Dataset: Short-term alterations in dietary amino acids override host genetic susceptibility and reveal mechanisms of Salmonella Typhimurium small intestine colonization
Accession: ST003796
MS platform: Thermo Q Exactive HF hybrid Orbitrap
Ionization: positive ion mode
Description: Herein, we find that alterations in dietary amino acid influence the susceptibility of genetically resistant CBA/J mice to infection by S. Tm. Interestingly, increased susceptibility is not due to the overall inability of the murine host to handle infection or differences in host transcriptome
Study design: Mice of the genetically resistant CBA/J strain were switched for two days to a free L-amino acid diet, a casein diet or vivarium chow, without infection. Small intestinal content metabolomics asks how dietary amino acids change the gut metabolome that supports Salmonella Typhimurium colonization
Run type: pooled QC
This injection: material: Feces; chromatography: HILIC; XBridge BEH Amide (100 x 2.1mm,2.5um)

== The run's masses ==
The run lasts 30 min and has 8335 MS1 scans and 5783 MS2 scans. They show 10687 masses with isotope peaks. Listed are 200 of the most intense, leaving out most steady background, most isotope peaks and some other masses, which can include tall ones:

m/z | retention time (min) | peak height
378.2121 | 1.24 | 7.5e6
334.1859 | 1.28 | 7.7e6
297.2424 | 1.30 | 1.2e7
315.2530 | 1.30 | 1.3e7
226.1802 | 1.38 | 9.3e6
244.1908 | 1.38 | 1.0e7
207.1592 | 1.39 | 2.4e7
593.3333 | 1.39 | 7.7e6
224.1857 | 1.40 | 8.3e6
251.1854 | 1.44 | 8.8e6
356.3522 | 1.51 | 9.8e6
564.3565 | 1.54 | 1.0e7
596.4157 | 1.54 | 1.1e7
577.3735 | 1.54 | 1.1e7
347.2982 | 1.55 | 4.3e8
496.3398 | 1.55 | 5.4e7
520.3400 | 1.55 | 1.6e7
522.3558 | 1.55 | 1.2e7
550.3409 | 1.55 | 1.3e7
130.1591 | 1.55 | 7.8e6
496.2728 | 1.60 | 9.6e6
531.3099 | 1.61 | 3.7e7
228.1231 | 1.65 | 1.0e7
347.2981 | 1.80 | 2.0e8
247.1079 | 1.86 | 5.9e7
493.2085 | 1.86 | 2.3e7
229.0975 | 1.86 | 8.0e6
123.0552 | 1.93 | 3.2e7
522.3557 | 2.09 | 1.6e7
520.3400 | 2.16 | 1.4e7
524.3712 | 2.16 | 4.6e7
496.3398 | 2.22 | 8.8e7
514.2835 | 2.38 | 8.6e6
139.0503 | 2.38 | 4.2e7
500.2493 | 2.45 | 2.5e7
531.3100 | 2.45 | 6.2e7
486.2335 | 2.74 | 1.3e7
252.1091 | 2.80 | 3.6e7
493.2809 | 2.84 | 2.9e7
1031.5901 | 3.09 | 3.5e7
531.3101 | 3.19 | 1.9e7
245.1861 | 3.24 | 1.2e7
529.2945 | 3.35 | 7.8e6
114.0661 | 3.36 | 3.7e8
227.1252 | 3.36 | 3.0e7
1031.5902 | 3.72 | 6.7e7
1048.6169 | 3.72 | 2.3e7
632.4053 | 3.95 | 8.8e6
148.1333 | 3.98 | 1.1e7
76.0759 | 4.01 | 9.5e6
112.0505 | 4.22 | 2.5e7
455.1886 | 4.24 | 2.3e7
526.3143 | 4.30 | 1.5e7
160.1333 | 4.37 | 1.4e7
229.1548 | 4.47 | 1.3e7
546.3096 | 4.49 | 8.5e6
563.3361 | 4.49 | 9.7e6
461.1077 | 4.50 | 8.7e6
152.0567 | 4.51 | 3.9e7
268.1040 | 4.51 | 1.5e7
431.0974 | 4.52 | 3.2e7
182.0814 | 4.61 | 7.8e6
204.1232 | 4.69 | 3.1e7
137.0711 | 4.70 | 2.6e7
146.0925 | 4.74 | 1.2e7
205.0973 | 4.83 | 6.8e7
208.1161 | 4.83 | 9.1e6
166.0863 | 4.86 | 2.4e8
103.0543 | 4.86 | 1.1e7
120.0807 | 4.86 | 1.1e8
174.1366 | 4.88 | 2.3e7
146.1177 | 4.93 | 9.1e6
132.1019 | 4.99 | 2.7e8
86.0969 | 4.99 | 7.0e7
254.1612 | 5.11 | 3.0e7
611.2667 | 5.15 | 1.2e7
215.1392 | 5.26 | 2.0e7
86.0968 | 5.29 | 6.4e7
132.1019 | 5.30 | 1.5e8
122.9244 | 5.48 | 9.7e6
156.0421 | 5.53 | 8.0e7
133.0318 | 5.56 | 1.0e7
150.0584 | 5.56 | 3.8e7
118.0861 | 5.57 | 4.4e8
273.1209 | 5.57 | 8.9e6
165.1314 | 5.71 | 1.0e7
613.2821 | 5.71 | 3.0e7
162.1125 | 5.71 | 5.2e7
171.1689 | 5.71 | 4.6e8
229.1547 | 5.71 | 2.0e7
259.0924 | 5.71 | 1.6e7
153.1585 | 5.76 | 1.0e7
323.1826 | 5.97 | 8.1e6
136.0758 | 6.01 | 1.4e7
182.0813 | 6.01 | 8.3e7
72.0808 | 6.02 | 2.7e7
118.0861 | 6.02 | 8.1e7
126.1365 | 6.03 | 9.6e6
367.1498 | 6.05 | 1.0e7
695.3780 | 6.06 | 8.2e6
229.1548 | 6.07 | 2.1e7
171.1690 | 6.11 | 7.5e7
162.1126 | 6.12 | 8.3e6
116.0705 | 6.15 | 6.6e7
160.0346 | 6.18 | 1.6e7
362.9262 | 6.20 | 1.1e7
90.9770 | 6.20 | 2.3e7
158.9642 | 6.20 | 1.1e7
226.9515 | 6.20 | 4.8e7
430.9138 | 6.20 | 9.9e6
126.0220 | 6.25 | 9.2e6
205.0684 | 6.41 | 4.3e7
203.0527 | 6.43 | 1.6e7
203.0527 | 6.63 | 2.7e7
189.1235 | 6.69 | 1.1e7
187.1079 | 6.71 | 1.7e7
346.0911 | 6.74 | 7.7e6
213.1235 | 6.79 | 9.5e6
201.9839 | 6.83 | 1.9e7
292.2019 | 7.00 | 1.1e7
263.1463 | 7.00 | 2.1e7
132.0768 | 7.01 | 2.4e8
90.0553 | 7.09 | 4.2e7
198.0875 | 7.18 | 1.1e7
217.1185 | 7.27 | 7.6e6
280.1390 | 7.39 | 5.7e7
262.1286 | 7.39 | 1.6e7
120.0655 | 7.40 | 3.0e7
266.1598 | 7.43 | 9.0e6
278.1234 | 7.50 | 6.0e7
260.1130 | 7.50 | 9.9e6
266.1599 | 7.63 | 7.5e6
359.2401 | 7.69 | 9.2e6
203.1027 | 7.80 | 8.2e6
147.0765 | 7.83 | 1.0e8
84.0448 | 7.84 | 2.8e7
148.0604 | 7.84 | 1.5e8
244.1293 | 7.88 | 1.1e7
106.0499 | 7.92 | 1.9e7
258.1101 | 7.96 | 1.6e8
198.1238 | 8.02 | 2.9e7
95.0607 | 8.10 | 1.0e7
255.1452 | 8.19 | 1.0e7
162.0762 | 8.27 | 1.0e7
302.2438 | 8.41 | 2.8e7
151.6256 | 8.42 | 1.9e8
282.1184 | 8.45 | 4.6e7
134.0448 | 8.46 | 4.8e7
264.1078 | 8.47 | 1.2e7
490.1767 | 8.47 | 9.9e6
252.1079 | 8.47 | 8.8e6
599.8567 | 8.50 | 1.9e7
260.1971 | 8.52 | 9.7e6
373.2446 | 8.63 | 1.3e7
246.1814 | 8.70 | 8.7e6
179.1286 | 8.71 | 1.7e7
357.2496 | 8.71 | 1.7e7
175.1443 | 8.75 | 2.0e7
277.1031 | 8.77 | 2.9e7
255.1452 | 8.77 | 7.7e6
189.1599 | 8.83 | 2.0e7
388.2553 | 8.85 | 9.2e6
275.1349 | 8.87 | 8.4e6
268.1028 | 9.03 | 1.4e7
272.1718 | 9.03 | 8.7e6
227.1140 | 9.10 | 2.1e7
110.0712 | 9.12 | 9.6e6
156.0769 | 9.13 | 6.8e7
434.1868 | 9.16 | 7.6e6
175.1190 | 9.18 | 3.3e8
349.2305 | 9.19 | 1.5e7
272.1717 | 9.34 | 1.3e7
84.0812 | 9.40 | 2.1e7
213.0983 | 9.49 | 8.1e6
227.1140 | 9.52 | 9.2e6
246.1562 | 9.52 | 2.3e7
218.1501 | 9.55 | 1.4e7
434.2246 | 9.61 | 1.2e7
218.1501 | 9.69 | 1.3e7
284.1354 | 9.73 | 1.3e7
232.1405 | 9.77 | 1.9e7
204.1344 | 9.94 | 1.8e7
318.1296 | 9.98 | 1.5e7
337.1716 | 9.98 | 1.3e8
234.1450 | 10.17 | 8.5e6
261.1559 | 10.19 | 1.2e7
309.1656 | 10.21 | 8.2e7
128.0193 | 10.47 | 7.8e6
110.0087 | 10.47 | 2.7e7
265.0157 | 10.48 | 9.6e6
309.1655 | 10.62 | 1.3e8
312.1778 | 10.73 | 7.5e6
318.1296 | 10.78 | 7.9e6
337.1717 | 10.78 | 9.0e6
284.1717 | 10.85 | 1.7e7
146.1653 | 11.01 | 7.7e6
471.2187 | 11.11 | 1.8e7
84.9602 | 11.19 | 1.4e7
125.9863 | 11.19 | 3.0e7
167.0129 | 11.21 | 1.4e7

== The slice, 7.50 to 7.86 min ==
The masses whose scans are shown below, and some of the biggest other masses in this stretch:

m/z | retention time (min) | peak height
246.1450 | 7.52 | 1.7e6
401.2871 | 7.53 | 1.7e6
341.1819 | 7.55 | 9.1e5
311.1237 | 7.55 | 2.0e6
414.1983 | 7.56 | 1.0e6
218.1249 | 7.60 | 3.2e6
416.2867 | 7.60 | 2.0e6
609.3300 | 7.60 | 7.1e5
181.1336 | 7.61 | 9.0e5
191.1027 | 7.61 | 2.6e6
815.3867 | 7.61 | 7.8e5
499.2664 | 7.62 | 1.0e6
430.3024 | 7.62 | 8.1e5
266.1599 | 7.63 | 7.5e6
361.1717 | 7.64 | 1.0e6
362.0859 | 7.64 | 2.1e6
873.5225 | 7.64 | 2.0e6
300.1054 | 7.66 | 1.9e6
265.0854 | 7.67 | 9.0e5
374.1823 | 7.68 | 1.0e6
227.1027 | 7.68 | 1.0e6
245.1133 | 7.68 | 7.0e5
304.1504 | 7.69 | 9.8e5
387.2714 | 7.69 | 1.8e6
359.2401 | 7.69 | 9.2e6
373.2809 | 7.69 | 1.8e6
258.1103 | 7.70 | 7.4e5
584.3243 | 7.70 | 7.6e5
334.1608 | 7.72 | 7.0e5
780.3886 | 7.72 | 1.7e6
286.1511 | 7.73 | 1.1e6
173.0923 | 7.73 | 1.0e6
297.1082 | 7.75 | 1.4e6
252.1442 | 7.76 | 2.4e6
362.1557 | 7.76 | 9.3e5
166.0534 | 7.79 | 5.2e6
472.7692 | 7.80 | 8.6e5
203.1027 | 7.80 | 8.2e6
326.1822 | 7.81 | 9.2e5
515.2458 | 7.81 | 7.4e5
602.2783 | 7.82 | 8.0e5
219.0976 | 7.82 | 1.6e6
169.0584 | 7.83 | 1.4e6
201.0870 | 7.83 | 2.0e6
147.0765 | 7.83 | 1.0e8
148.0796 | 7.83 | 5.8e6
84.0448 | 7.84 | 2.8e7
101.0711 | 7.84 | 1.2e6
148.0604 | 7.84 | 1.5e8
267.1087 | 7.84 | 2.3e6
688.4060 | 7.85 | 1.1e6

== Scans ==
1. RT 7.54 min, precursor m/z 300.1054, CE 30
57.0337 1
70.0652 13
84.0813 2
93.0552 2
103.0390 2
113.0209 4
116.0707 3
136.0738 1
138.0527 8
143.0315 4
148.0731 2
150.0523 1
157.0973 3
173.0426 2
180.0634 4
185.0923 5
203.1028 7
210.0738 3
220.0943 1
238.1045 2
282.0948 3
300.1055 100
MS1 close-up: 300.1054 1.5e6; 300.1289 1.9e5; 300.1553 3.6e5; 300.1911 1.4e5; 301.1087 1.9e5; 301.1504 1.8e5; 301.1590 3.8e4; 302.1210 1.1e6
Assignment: C11H19NNaO7+; most likely C11H19NO7 as [M+Na]+. No structure assigned. Confidence 0.98. Class: Carboxylic acids and derivatives.
Possible structures for C11H19NO7 [M+Na]+ (probability):
- O=C(CN1CCCC1C(=O)O)C(O)C(O)C(O)CO, p=0.11
- O=C(O)C1CCCN1C1C(O)OC(CO)C(O)C1O, p=0.09
- N-(1-Deoxy-1-fructosyl)proline, O=C(O)C1CCCN1CC1(O)OC(CO)C(O)C1O, p=0.04
- O=C(O)C1CCCN1C1(CO)OC(CO)C(O)C1O, p=0.04
- something else, p=0.72
Peak formulas, by exact mass:
- 300.1055 C11H19NNaO7+ precursor
- 282.0948 C11H17NNaO6+ loss of H2O
- 238.1045 C10H17NNaO4+ loss of CH2O3
- 220.0943 C10H15NNaO3+ loss of CH4O4
- 210.0738 C8H13NNaO4+ loss of C3H6O3
- 180.0634 C7H11NNaO3+
- 173.0426 C5H10NaO5+
- 150.0523 C6H9NNaO2+
- 148.0731 C7H11NNaO+
- 143.0315 C4H8NaO4+
- 138.0527 C5H9NNaO2+
- 136.0738 C6H11NNaO+
- 116.0707 C5H10NO2+
- 113.0209 C3H6NaO3+
- 103.0390 C4H7O3+
- 93.0552 C3H9O3+
- 84.0813 C5H10N+
- 70.0652 C4H8N+
- 57.0337 C3H5O+

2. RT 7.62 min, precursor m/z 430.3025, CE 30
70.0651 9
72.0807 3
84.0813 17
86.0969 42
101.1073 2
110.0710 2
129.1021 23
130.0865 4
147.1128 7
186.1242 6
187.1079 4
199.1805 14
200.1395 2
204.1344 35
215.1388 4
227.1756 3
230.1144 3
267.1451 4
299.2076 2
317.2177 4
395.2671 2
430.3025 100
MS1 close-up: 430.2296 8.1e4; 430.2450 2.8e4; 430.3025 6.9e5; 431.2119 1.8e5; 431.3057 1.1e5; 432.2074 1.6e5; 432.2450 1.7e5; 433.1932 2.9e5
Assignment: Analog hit: isoleucylisoleucyllysine | CCC(C)C(N)C(=O)NC(C(=O)NC(CCCCN)C(=O)O)C(C)CC | [M+H]+ | delta +57.0215 | +C2H3NO. That gives C20H39N5O5 ([M+H]+). The link is tentative.
Peak formulas, by exact mass:
- 430.3025 C20H40N5O5+ precursor
- 317.2177 C14H29N4O4+
- 299.2076 C14H27N4O3+
- 227.1756 C12H23N2O2+
- 204.1344 C8H18N3O3+
- 199.1805 C11H23N2O+
- 187.1079 C8H15N2O3+
- 186.1242 C8H16N3O2+
- 147.1128 C6H15N2O2+
- 130.0865 C6H12NO2+
- 129.1021 C6H13N2O+
- 110.0710 C5H8N3+
- 101.1073 C5H13N2+
- 86.0969 C5H12N+
- 84.0813 C5H10N+
- 72.0807 C4H10N+
- 70.0651 C4H8N+

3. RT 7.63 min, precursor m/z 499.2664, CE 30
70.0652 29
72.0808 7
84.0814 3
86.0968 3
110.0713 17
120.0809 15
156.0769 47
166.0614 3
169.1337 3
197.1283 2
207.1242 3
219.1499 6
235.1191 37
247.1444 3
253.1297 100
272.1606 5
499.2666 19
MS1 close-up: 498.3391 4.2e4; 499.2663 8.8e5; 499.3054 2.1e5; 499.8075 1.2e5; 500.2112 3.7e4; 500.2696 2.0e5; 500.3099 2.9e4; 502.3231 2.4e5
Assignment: Composition C25H35N6O5+; not identified further. Confidence 1.00.
Peak formulas, by exact mass:
- 499.2666 C25H35N6O5+ precursor
- 272.1606 C12H22N3O4+
- 253.1297 C11H17N4O3+
- 235.1191 C11H15N4O2+
- 219.1499 C13H19N2O+
- 156.0769 C6H10N3O2+
- 120.0809 C8H10N+
- 110.0713 C5H8N3+
- 72.0808 C4H10N+
- 70.0652 C4H8N+

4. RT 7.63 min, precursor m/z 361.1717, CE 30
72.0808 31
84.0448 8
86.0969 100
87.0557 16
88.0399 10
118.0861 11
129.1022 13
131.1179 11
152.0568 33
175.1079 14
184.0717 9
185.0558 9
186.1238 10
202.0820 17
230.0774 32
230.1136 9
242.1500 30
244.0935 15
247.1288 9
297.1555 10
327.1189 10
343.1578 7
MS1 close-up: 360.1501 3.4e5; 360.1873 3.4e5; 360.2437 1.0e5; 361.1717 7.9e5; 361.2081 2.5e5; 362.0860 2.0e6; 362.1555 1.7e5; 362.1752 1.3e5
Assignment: C14H25N4O7+; most likely C14H24N4O7 as [M+H]+. No structure assigned. Confidence 0.96.
Peak formulas, by exact mass:
- 297.1555 C13H21N4O4+ loss of CH2O2 + H2O
- 247.1288 C10H19N2O5+
- 244.0935 C9H14N3O5+
- 242.1500 C11H20N3O3+
- 230.1136 C9H16N3O4+
- 230.0774 C8H12N3O5+
- 202.0820 C7H12N3O4+
- 186.1238 C8H16N3O2+
- 185.0558 C7H9N2O4+
- 184.0717 C7H10N3O3+
- 175.1079 C7H15N2O3+
- 131.1179 C6H15N2O+
- 129.1022 C6H13N2O+
- 118.0861 C5H12NO2+
- 88.0399 C3H6NO2+
- 87.0557 C3H7N2O+
- 86.0969 C5H12N+
- 84.0448 C4H6NO+
- 72.0808 C4H10N+

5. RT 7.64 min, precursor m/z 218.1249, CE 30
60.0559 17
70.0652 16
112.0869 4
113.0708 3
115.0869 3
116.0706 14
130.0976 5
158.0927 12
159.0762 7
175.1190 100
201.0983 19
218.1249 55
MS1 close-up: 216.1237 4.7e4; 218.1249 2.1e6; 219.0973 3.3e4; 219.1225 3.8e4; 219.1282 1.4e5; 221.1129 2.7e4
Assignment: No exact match. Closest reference: Valylarginine, CC(C)C(N)C(=O)NC(CCCN=C(N)N)C(=O)O ([M+H]+ 274.1874), shifted by -56.0626 (-C4H8). So [M+H]+ of C7H15N5O3. The scaffold is a hypothesis.
Peak formulas, by exact mass:
- 218.1249 C7H16N5O3+ precursor
- 201.0983 C7H13N4O3+ loss of NH3
- 175.1190 C6H15N4O2+ loss of HNCO
- 159.0762 C6H11N2O3+ loss of CH5N3
- 158.0927 C6H12N3O2+ loss of CH4N2O
- 130.0976 C5H12N3O+ loss of C2H4N2O2
- 116.0706 C5H10NO2+
- 115.0869 C5H11N2O+
- 113.0708 C5H9N2O+
- 112.0869 C5H10N3+
- 70.0652 C4H8N+

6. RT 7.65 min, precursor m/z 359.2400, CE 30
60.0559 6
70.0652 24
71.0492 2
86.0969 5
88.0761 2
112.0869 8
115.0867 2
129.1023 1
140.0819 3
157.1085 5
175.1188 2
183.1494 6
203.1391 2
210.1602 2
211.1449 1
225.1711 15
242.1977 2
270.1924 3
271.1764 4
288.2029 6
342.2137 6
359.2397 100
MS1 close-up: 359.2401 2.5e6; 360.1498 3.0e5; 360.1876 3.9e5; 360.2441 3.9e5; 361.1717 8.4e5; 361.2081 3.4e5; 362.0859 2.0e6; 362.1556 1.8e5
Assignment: C15H31N6O4+; most likely C15H30N6O4 as [M+H]+. No structure assigned. Confidence 0.97. Class: Polypeptides.
Possible structures for C15H30N6O4 [M+H]+ (probability):
- Arg-Leu-Ala, CC(C)CC(NC(=O)C(N)CCCN=C(N)N)C(=O)NC(C)C(=O)O, p=0.16
- Arg-Ile-Ala, CCC(C)C(NC(=O)C(N)CCCN=C(N)N)C(=O)NC(C)C(=O)O, p=0.09
- something else, p=0.75
Peak formulas, by exact mass:
- 359.2397 C15H31N6O4+ precursor
- 342.2137 C15H28N5O4+ loss of NH3
- 288.2029 C12H26N5O3+ loss of C3H5NO
- 271.1764 C12H23N4O3+ loss of C3H8N2O
- 270.1924 C12H24N5O2+ loss of C3H7NO2
- 242.1977 C11H24N5O+
- 225.1711 C11H21N4O+
- 211.1449 C11H19N2O2+
- 210.1602 C11H20N3O+
- 203.1391 C9H19N2O3+
- 183.1494 C10H19N2O+
- 175.1188 C6H15N4O2+
- 157.1085 C6H13N4O+
- 140.0819 C6H10N3O+
- 129.1023 C6H13N2O+
- 115.0867 C5H11N2O+
- 112.0869 C5H10N3+
- 88.0761 C4H10NO+
- 86.0969 C5H12N+
- 71.0492 C4H7O+
- 70.0652 C4H8N+

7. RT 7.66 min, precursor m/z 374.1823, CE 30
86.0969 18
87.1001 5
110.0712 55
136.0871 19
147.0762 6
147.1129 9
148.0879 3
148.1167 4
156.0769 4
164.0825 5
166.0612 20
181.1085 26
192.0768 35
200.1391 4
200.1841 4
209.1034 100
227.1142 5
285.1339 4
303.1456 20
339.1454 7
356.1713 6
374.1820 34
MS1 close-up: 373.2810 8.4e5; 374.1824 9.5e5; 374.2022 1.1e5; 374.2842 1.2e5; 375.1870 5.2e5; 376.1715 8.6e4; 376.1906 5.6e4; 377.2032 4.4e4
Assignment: By mass alone: 147.1129 C6H15N2O2+, 147.0762 C5H11N2O3+, 136.0871 C7H10N3+, 110.0712 C5H8N3+, 86.0969 C5H12N+. Formula: undetermined. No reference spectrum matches.

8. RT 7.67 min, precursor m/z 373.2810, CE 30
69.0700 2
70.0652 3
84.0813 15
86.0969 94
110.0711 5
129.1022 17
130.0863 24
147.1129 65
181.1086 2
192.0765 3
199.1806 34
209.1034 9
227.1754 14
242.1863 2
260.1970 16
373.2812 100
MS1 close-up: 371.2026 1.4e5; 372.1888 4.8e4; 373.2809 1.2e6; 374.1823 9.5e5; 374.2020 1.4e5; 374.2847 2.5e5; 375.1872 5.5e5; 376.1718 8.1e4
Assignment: [M+H]+, C18H36N4O4, CCC(C)C(N)C(=O)NC(C(=O)NC(CCCCN)C(=O)O)C(C)CC, isoleucylisoleucyllysine [level 2] Regioisomers cannot be ruled out by MS2.
Peak formulas, by exact mass:
- 373.2812 C18H37N4O4+ precursor
- 260.1970 C12H26N3O3+
- 242.1863 C12H24N3O2+
- 227.1754 C12H23N2O2+
- 199.1806 C11H23N2O+
- 147.1129 C6H15N2O2+
- 130.0863 C6H12NO2+
- 129.1022 C6H13N2O+
- 110.0711 C5H8N3+
- 86.0969 C5H12N+
- 84.0813 C5H10N+
- 70.0652 C4H8N+

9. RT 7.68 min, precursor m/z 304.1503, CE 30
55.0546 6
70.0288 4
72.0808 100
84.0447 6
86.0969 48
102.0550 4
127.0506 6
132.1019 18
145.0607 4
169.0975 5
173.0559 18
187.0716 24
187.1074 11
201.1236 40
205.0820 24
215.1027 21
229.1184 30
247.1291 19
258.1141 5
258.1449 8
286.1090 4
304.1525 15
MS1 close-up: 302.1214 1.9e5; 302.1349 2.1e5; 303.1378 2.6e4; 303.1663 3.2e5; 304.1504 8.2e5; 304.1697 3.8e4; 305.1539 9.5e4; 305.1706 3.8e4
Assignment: C12H22N3O6+; most likely C12H21N3O6 as [M+H]+. No structure assigned. Confidence 0.94.
Possible structures for C12H21N3O6 [M+H]+ (probability):
- Val-Glu-Gly, CC(C)C(N)C(=O)NC(CCC(=O)O)C(=O)NCC(=O)O, p=0.12
- something else, p=0.88
Peak formulas, by exact mass:
- 304.1525 C12H22N3O6+ precursor
- 258.1449 C11H20N3O4+ loss of CH2O2
- 247.1291 C10H19N2O5+ loss of C2H3NO
- 229.1184 C10H17N2O4+ loss of C2H5NO2
- 215.1027 C9H15N2O4+ loss of C3H7NO2
- 205.0820 C7H13N2O5+ loss of C5H9NO
- 201.1236 C9H17N2O3+
- 187.1074 C8H15N2O3+
- 187.0716 C7H11N2O4+
- 173.0559 C6H9N2O4+
- 169.0975 C8H13N2O2+
- 145.0607 C5H9N2O3+
- 132.1019 C6H14NO2+
- 127.0506 C5H7N2O2+
- 102.0550 C4H8NO2+
- 86.0969 C5H12N+
- 84.0447 C4H6NO+
- 72.0808 C4H10N+
- 70.0288 C3H4NO+
- 55.0546 C4H7+

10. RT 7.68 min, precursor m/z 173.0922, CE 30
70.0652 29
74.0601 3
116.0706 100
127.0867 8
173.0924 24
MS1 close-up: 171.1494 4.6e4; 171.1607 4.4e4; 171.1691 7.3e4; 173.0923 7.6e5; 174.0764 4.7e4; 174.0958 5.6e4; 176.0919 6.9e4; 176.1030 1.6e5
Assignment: Glycyl-L-proline, NCC(=O)N1CCCC1C(=O)O or a close isomer (C7H12N2O3, [M+H]+). Confidence 0.90. Class: Carboxylic acids and derivatives.
Peak formulas, by exact mass:
- 173.0924 C7H13N2O3+ precursor
- 127.0867 C6H11N2O+ loss of CH2O2
- 116.0706 C5H10NO2+ loss of C2H3NO
- 70.0652 C4H8N+

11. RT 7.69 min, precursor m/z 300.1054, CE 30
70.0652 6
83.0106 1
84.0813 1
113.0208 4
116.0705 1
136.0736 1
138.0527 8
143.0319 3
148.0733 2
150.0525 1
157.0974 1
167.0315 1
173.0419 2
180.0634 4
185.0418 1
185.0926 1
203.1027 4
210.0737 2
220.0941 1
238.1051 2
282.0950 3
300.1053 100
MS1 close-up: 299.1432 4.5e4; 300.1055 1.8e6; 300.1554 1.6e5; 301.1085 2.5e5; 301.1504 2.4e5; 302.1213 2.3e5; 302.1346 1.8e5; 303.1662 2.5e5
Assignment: C11H19NNaO7+; most likely C11H19NO7 as [M+Na]+. No structure assigned. Confidence 0.99. Class: Carboxylic acids and derivatives.
Possible structures for C11H19NO7 [M+Na]+ (probability):
- O=C(CN1CCCC1C(=O)O)C(O)C(O)C(O)CO, p=0.11
- O=C(O)C1CCCN1C1C(O)OC(CO)C(O)C1O, p=0.09
- N-(1-Deoxy-1-fructosyl)proline, O=C(O)C1CCCN1CC1(O)OC(CO)C(O)C1O, p=0.04
- O=C(O)C1CCCN1C1(CO)OC(CO)C(O)C1O, p=0.04
- something else, p=0.72
Peak formulas, by exact mass:
- 300.1053 C11H19NNaO7+ precursor
- 282.0950 C11H17NNaO6+ loss of H2O
- 238.1051 C10H17NNaO4+ loss of CH2O3
- 220.0941 C10H15NNaO3+ loss of CH4O4
- 210.0737 C8H13NNaO4+ loss of C3H6O3
- 185.0418 C6H10NaO5+
- 180.0634 C7H11NNaO3+
- 173.0419 C5H10NaO5+
- 167.0315 C6H8NaO4+
- 150.0525 C6H9NNaO2+
- 148.0733 C7H11NNaO+
- 143.0319 C4H8NaO4+
- 138.0527 C5H9NNaO2+
- 136.0736 C6H11NNaO+
- 116.0705 C5H10NO2+
- 113.0208 C3H6NaO3+
- 84.0813 C5H10N+
- 83.0106 C2H4NaO2+
- 70.0652 C4H8N+

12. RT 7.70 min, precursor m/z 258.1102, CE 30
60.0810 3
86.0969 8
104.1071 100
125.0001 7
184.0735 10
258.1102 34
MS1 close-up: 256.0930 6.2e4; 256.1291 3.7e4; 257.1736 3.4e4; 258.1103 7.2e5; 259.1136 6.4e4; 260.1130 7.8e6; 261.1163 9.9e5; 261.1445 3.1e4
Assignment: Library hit: Glycero-3-phosphocholine; C8H21NO6P; [M]+; C[N+](C)(C)CCOP(=O)(O)OCC(O)CO. Isomers are not excluded.
Peak formulas, by exact mass:
- 258.1102 C8H21NO6P+ precursor
- 184.0735 C5H15NO4P+ loss of C3H6O2
- 125.0001 C2H6O4P+
- 104.1071 C5H14NO+
- 86.0969 C5H12N+
- 60.0810 C3H10N+

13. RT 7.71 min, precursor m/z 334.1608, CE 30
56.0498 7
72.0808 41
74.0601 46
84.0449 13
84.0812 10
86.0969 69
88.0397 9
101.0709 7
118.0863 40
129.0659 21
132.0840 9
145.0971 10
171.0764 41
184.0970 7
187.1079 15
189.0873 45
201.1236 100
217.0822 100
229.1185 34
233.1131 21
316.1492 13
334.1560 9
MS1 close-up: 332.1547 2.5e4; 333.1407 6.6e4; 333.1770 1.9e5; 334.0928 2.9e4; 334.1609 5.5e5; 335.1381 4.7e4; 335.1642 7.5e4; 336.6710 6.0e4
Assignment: C13H24N3O7+; most likely C13H23N3O7 as [M+H]+. No structure assigned. Confidence 0.97.
Peak formulas, by exact mass:
- 233.1131 C9H17N2O5+
- 229.1185 C10H17N2O4+
- 217.0822 C8H13N2O5+
- 201.1236 C9H17N2O3+
- 189.0873 C7H13N2O4+
- 187.1079 C8H15N2O3+
- 184.0970 C9H14NO3+
- 171.0764 C7H11N2O3+
- 145.0971 C6H13N2O2+
- 129.0659 C5H9N2O2+
- 118.0863 C5H12NO2+
- 101.0709 C4H9N2O+
- 88.0397 C3H6NO2+
- 86.0969 C5H12N+
- 84.0812 C5H10N+
- 84.0449 C4H6NO+
- 74.0601 C3H8NO+
- 72.0808 C4H10N+
- 56.0498 C3H6N+

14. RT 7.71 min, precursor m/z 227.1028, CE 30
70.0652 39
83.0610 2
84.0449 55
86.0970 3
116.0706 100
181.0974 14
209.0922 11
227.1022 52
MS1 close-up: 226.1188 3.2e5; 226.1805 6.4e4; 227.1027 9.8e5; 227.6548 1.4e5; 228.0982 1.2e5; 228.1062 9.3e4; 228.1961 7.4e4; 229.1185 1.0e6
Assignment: [M+H]+ of PyroGlu-Pro (C10H14N2O4); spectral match. O=C1CCC(C(=O)N2CCCC2C(=O)O)N1 Isomers are not excluded.
Peak formulas, by exact mass:
- 227.1022 C10H15N2O4+ precursor
- 209.0922 C10H13N2O3+ loss of H2O
- 181.0974 C9H13N2O2+ loss of CH2O2
- 116.0706 C5H10NO2+
- 84.0449 C4H6NO+ from *C1CCC(=O)N1
- 70.0652 C4H8N+ pyrrolinium (proline/pyrrolidine immonium)

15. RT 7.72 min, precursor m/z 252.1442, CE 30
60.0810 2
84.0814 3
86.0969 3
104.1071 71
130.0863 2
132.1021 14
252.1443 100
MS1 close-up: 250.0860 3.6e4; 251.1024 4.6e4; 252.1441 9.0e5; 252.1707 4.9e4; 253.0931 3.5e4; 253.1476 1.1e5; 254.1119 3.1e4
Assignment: Best ion formula, uncertain: C10H22NO6+. Confidence 0.80.
Peak formulas, by exact mass:
- 252.1443 C10H22NO6+ precursor
- 132.1021 C6H14NO2+
- 104.1071 C5H14NO+
- 84.0814 C5H10N+

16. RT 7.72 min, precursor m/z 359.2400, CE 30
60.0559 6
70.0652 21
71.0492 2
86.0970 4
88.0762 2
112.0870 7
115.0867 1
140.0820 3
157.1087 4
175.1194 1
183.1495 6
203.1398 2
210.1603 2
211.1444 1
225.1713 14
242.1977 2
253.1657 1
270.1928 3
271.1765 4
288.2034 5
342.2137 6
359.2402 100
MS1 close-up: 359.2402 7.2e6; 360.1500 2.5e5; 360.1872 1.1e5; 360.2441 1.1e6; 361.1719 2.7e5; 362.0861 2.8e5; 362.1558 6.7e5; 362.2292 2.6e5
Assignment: C15H31N6O4+; most likely C15H30N6O4 as [M+H]+. No structure assigned. Confidence 0.97. Class: Polypeptides.
Possible structures for C15H30N6O4 [M+H]+ (probability):
- Arg-Leu-Ala, CC(C)CC(NC(=O)C(N)CCCN=C(N)N)C(=O)NC(C)C(=O)O, p=0.16
- Arg-Ile-Ala, CCC(C)C(NC(=O)C(N)CCCN=C(N)N)C(=O)NC(C)C(=O)O, p=0.09
- something else, p=0.75
Peak formulas, by exact mass:
- 359.2402 C15H31N6O4+ precursor
- 342.2137 C15H28N5O4+ loss of NH3
- 288.2034 C12H26N5O3+ loss of C3H5NO
- 271.1765 C12H23N4O3+ loss of C3H8N2O
- 270.1928 C12H24N5O2+ loss of C3H7NO2
- 253.1657 C12H21N4O2+
- 242.1977 C11H24N5O+
- 225.1713 C11H21N4O+
- 211.1444 C11H19N2O2+
- 210.1603 C11H20N3O+
- 203.1398 C9H19N2O3+
- 183.1495 C10H19N2O+
- 175.1194 C6H15N4O2+
- 157.1087 C6H13N4O+
- 140.0820 C6H10N3O+
- 115.0867 C5H11N2O+
- 112.0870 C5H10N3+
- 88.0762 C4H10NO+
- 86.0970 C5H12N+
- 71.0492 C4H7O+
- 70.0652 C4H8N+

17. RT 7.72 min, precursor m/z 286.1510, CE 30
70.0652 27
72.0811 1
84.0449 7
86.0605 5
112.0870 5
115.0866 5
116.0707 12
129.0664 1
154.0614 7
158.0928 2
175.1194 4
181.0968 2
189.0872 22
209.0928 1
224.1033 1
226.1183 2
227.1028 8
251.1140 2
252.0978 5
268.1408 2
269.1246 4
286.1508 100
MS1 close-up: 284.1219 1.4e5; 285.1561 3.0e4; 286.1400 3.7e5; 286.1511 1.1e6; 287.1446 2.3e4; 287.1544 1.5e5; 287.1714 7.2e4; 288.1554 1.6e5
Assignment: C11H20N5O4+; most likely C11H19N5O4 as [M+H]+. No structure assigned. Confidence 0.78. Class: Carboxylic acids and derivatives.
Possible structures for C11H19N5O4 [M+H]+ (probability):
- NC(N)=NCCCC(NC(=O)C1CCC(=O)N1)C(=O)O, p=0.07
- cyclo(L-arginyl-glutamyl), N=C(N)NCCCC1NC(=O)C(CCC(=O)O)NC1=O, p=0.06
- something else, p=0.87
Peak formulas, by exact mass:
- 286.1508 C11H20N5O4+ precursor
- 269.1246 C11H17N4O4+ loss of NH3
- 268.1408 C11H18N5O3+ loss of H2O
- 251.1140 C11H15N4O3+ loss of H2O + NH3
- 227.1028 C10H15N2O4+ loss of CH5N3
- 226.1183 C10H16N3O3+ loss of CH4N2O
- 224.1033 C10H14N3O3+ loss of CH6N2O
- 209.0928 C10H13N2O3+ loss of CH7N3O
- 189.0872 C7H13N2O4+ loss of C4H7N3
- 181.0968 C9H13N2O2+
- 175.1194 C6H15N4O2+
- 158.0928 C6H12N3O2+
- 154.0614 C6H8N3O2+
- 129.0664 C5H9N2O2+
- 116.0707 C5H10NO2+
- 115.0866 C5H11N2O+
- 112.0870 C5H10N3+
- 86.0605 C4H8NO+
- 84.0449 C4H6NO+
- 72.0811 C4H10N+
- 70.0652 C4H8N+

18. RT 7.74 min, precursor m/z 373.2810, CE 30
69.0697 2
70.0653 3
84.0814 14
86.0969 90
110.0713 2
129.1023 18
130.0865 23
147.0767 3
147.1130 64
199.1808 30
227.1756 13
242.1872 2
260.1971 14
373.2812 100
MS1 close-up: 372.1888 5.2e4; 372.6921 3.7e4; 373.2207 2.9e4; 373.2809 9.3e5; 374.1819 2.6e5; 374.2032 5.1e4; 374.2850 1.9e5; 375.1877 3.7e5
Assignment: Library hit: isoleucylisoleucyllysine; C18H36N4O4; [M+H]+; CCC(C)C(N)C(=O)NC(C(=O)NC(CCCCN)C(=O)O)C(C)CC. Isomers are not excluded. (Organic Polymers > Polypeptides).
Peak formulas, by exact mass:
- 373.2812 C18H37N4O4+ precursor
- 260.1971 C12H26N3O3+
- 242.1872 C12H24N3O2+
- 227.1756 C12H23N2O2+
- 199.1808 C11H23N2O+
- 147.1130 C6H15N2O2+
- 130.0865 C6H12NO2+
- 129.1023 C6H13N2O+
- 110.0713 C5H8N3+
- 86.0969 C5H12N+
- 84.0814 C5H10N+
- 70.0653 C4H8N+

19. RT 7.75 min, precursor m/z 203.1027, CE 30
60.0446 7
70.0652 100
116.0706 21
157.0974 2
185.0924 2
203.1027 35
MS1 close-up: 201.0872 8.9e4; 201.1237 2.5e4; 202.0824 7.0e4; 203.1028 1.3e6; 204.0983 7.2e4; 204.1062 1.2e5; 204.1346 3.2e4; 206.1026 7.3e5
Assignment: Composition C8H15N2O4+; not identified further. Confidence 1.00. Class: Carboxylic acids and derivatives.
Peak formulas, by exact mass:
- 203.1027 C8H15N2O4+ precursor
- 116.0706 C5H10NO2+ loss of C3H5NO2
- 70.0652 C4H8N+
- 60.0446 C2H6NO+

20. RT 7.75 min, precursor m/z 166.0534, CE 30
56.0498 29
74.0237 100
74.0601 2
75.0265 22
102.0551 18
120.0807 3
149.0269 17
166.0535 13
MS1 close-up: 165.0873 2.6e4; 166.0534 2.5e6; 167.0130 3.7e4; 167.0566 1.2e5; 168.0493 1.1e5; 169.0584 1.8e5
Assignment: Level 2: Methionine sulfoxide | C5H11NO3S | [M+H]+ | CS(=O)CCC(N)C(=O)O A positional isomer or stereoisomer could give the same spectrum. Compound class: Carboxylic acids and derivatives.
Peak formulas, by exact mass:
- 166.0535 C5H12NO3S+ precursor
- 149.0269 C5H9O3S+ loss of NH3
- 102.0551 C4H8NO2+ from *CCC(N)C(=O)O
- 74.0601 C3H8NO+ loss of C2H4O2S
- 74.0237 C2H4NO2+ loss of C3H8OS
- 56.0498 C3H6N+

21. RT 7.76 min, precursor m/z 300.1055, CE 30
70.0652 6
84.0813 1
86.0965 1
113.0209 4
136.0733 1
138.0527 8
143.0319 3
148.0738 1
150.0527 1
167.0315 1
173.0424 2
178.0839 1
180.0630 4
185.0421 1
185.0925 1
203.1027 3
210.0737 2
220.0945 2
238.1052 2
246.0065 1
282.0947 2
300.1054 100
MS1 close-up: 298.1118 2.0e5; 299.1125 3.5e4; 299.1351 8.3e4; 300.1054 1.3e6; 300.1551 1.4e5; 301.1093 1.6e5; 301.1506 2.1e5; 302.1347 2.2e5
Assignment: C11H19NNaO7+; most likely C11H19NO7 as [M+Na]+. No structure assigned. Confidence 0.99. Class: Carboxylic acids and derivatives.
Possible structures for C11H19NO7 [M+Na]+ (probability):
- O=C(CN1CCCC1C(=O)O)C(O)C(O)C(O)CO, p=0.11
- O=C(O)C1CCCN1C1C(O)OC(CO)C(O)C1O, p=0.09
- N-(1-Deoxy-1-fructosyl)proline, O=C(O)C1CCCN1CC1(O)OC(CO)C(O)C1O, p=0.04
- O=C(O)C1CCCN1C1(CO)OC(CO)C(O)C1O, p=0.04
- something else, p=0.72
Peak formulas, by exact mass:
- 300.1054 C11H19NNaO7+ precursor
- 282.0947 C11H17NNaO6+ loss of H2O
- 238.1052 C10H17NNaO4+ loss of CH2O3
- 220.0945 C10H15NNaO3+ loss of CH4O4
- 210.0737 C8H13NNaO4+ loss of C3H6O3
- 185.0421 C6H10NaO5+
- 180.0630 C7H11NNaO3+
- 178.0839 C8H13NNaO2+
- 173.0424 C5H10NaO5+
- 167.0315 C6H8NaO4+
- 150.0527 C6H9NNaO2+
- 148.0738 C7H11NNaO+
- 143.0319 C4H8NaO4+
- 138.0527 C5H9NNaO2+
- 136.0733 C6H11NNaO+
- 113.0209 C3H6NaO3+
- 86.0965 C5H12N+
- 84.0813 C5H10N+
- 70.0652 C4H8N+

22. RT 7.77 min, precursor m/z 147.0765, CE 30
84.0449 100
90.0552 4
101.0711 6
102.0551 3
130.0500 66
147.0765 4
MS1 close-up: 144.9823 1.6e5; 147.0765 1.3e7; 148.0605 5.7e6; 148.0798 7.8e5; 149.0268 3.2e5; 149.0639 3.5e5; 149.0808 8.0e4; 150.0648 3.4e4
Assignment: Best structure, with high confidence: Glutamine, NC(=O)CCC(N)C(=O)O (C5H10N2O3, [M+H]+). Confidence 0.91. Class: Carboxylic acids and derivatives.
Possible structures for C5H10N2O3 [M+H]+ (probability):
- Glutamine, NC(=O)CCC(N)C(=O)O, p=0.91
- something else, p=0.09
Peak formulas, by exact mass:
- 147.0765 C5H11N2O3+ precursor
- 130.0500 C5H8NO3+ loss of NH3
- 101.0711 C4H9N2O+ loss of CH2O2
- 84.0449 C4H6NO+ loss of CH5NO2

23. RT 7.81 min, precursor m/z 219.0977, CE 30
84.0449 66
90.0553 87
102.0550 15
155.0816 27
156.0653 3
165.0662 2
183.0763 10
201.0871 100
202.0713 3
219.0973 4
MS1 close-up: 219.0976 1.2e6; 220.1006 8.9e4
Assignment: Tentatively r-glutamyl alanine, CC(NC(=O)C(N)CCC(=O)O)C(=O)O or a related isomer (C8H14N2O5, [M+H]+). Confidence 0.68. Class: Carboxylic acids and derivatives.
Peak formulas, by exact mass:
- 219.0973 C8H15N2O5+ precursor
- 201.0871 C8H13N2O4+ loss of H2O
- 183.0763 C8H11N2O3+ loss of 2 H2O
- 155.0816 C7H11N2O2+ loss of CH2O2 + H2O
- 102.0550 C4H8NO2+
- 90.0553 C3H8NO2+
- 84.0449 C4H6NO+

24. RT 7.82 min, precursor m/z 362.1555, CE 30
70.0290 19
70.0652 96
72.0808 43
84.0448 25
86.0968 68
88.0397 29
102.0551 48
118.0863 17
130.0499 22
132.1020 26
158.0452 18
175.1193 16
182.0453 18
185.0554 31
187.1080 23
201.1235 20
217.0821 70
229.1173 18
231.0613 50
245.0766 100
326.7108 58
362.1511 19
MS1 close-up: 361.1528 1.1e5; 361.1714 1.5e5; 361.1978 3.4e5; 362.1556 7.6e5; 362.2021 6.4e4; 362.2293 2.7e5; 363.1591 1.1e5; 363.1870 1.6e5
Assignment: C14H24N3O8+; most likely C14H23N3O8 as [M+H]+. No structure assigned. Confidence 0.99.
Possible structures for C14H23N3O8 [M+H]+ (probability):
- Asp-Asp-Ile, CCC(C)C(NC(=O)C(CC(=O)O)NC(=O)C(N)CC(=O)O)C(=O)O, p=0.11
- Asp-Asp-Leu, CC(C)CC(NC(=O)C(CC(=O)O)NC(=O)C(N)CC(=O)O)C(=O)O, p=0.09
- something else, p=0.80
Peak formulas, by exact mass:
- 245.0766 C9H13N2O6+
- 231.0613 C8H11N2O6+
- 217.0821 C8H13N2O5+
- 201.1235 C9H17N2O3+
- 187.1080 C8H15N2O3+
- 185.0554 C7H9N2O4+
- 182.0453 C8H8NO4+
- 158.0452 C6H8NO4+
- 132.1020 C6H14NO2+
- 130.0499 C5H8NO3+
- 118.0863 C5H12NO2+
- 102.0551 C4H8NO2+
- 88.0397 C3H6NO2+
- 86.0968 C5H12N+
- 84.0448 C4H6NO+
- 72.0808 C4H10N+
- 70.0652 C4H8N+
- 70.0290 C3H4NO+

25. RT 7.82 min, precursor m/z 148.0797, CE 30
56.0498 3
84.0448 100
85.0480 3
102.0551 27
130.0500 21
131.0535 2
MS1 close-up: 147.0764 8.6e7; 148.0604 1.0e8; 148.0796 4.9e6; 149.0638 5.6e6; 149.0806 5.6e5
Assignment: [M+H]+ of C5H10N2O3, probably Glutamine, NC(=O)CCC(N)C(=O)O. Confidence 0.85. Class: Carboxylic acids and derivatives. What was isolated is the M+1 isotope of that ion. The spectrum may be mixed.

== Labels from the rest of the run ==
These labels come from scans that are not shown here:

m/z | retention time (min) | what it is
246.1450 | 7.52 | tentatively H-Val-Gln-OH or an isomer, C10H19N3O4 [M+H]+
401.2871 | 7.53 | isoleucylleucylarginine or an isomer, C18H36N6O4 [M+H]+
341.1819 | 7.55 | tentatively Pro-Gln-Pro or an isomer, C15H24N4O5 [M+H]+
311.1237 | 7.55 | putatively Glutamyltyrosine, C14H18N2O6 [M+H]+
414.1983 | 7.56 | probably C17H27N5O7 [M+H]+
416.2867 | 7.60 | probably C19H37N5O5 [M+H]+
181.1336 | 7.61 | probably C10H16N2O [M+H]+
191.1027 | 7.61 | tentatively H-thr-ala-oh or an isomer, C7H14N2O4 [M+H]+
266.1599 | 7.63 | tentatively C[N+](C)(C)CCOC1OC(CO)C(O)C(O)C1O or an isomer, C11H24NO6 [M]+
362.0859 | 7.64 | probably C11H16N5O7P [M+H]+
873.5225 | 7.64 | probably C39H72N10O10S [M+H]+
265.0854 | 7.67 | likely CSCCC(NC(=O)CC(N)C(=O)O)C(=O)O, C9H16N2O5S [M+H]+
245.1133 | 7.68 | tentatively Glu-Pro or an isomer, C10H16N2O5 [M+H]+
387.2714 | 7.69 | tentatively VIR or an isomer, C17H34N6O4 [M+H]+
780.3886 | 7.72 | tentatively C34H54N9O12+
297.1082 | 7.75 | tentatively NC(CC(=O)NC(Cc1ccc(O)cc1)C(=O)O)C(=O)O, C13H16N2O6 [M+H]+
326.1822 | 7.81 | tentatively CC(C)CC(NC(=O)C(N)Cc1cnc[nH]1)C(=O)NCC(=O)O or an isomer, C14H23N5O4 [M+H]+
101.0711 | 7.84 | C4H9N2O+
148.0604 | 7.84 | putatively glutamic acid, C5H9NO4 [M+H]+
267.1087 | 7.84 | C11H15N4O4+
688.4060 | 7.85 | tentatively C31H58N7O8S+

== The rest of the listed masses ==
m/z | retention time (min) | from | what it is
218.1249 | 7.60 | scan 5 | probably C7H15N5O3 [M+H]+
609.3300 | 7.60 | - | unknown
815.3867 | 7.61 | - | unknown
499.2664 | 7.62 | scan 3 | C25H35N6O5+
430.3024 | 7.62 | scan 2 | probably C20H39N5O5 [M+H]+
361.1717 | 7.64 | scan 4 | probably C14H24N4O7 [M+H]+
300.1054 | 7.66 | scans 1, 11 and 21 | probably C11H19NO7 [M+Na]+
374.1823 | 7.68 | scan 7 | unknown
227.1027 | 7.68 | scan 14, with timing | putatively PyroGlu-Pro, C10H14N2O4 [M+H]+, though it may just be [M+H-H2O]+ of the molecule that gives 245.1133 (tentatively Glu-Pro or an isomer)
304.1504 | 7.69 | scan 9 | probably C12H21N3O6 [M+H]+
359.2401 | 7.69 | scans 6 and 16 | probably C15H30N6O4 [M+H]+
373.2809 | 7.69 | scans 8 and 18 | putatively isoleucylisoleucyllysine or an isomer, C18H36N4O4 [M+H]+
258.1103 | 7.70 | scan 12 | putatively Glycero-3-phosphocholine, C8H21NO6P [M]+
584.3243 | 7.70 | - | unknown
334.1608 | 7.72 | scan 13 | probably C13H23N3O7 [M+H]+
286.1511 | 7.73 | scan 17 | probably C11H19N5O4 [M+H]+
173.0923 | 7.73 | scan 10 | Glycyl-L-proline or an isomer, C7H12N2O3 [M+H]+
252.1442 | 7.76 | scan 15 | tentatively C10H22NO6+
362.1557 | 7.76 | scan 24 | probably C14H23N3O8 [M+H]+
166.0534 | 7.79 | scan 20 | putatively Methionine sulfoxide, C5H11NO3S [M+H]+
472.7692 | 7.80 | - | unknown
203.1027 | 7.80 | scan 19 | C8H15N2O4+
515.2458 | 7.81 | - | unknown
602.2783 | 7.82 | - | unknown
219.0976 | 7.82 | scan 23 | tentatively r-glutamyl alanine or an isomer, C8H14N2O5 [M+H]+
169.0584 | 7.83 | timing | probably [M+Na]+ of the molecule that gives 147.0765 (Glutamine)
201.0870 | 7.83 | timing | probably [M+H-H2O]+ of the molecule that gives 219.0976 (tentatively r-glutamyl alanine or an isomer)
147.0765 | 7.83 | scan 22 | Glutamine, C5H10N2O3 [M+H]+
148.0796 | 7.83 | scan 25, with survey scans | probably an isotope peak of 147.0765
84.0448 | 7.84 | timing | probably an in-source fragment of the molecule that gives 147.0765 (Glutamine)

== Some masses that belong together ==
- At 7.82 min, 2 masses probably come from one molecule, tentatively r-glutamyl alanine or an isomer (C8H14N2O5): 219.0976 [M+H]+ and 201.0870 [M+H-H2O]+.
- At 7.83 min, 3 masses probably come from one molecule, Glutamine (C5H10N2O3): 147.0765 [M+H]+, 169.0584 [M+Na]+ and 84.0448 fragment.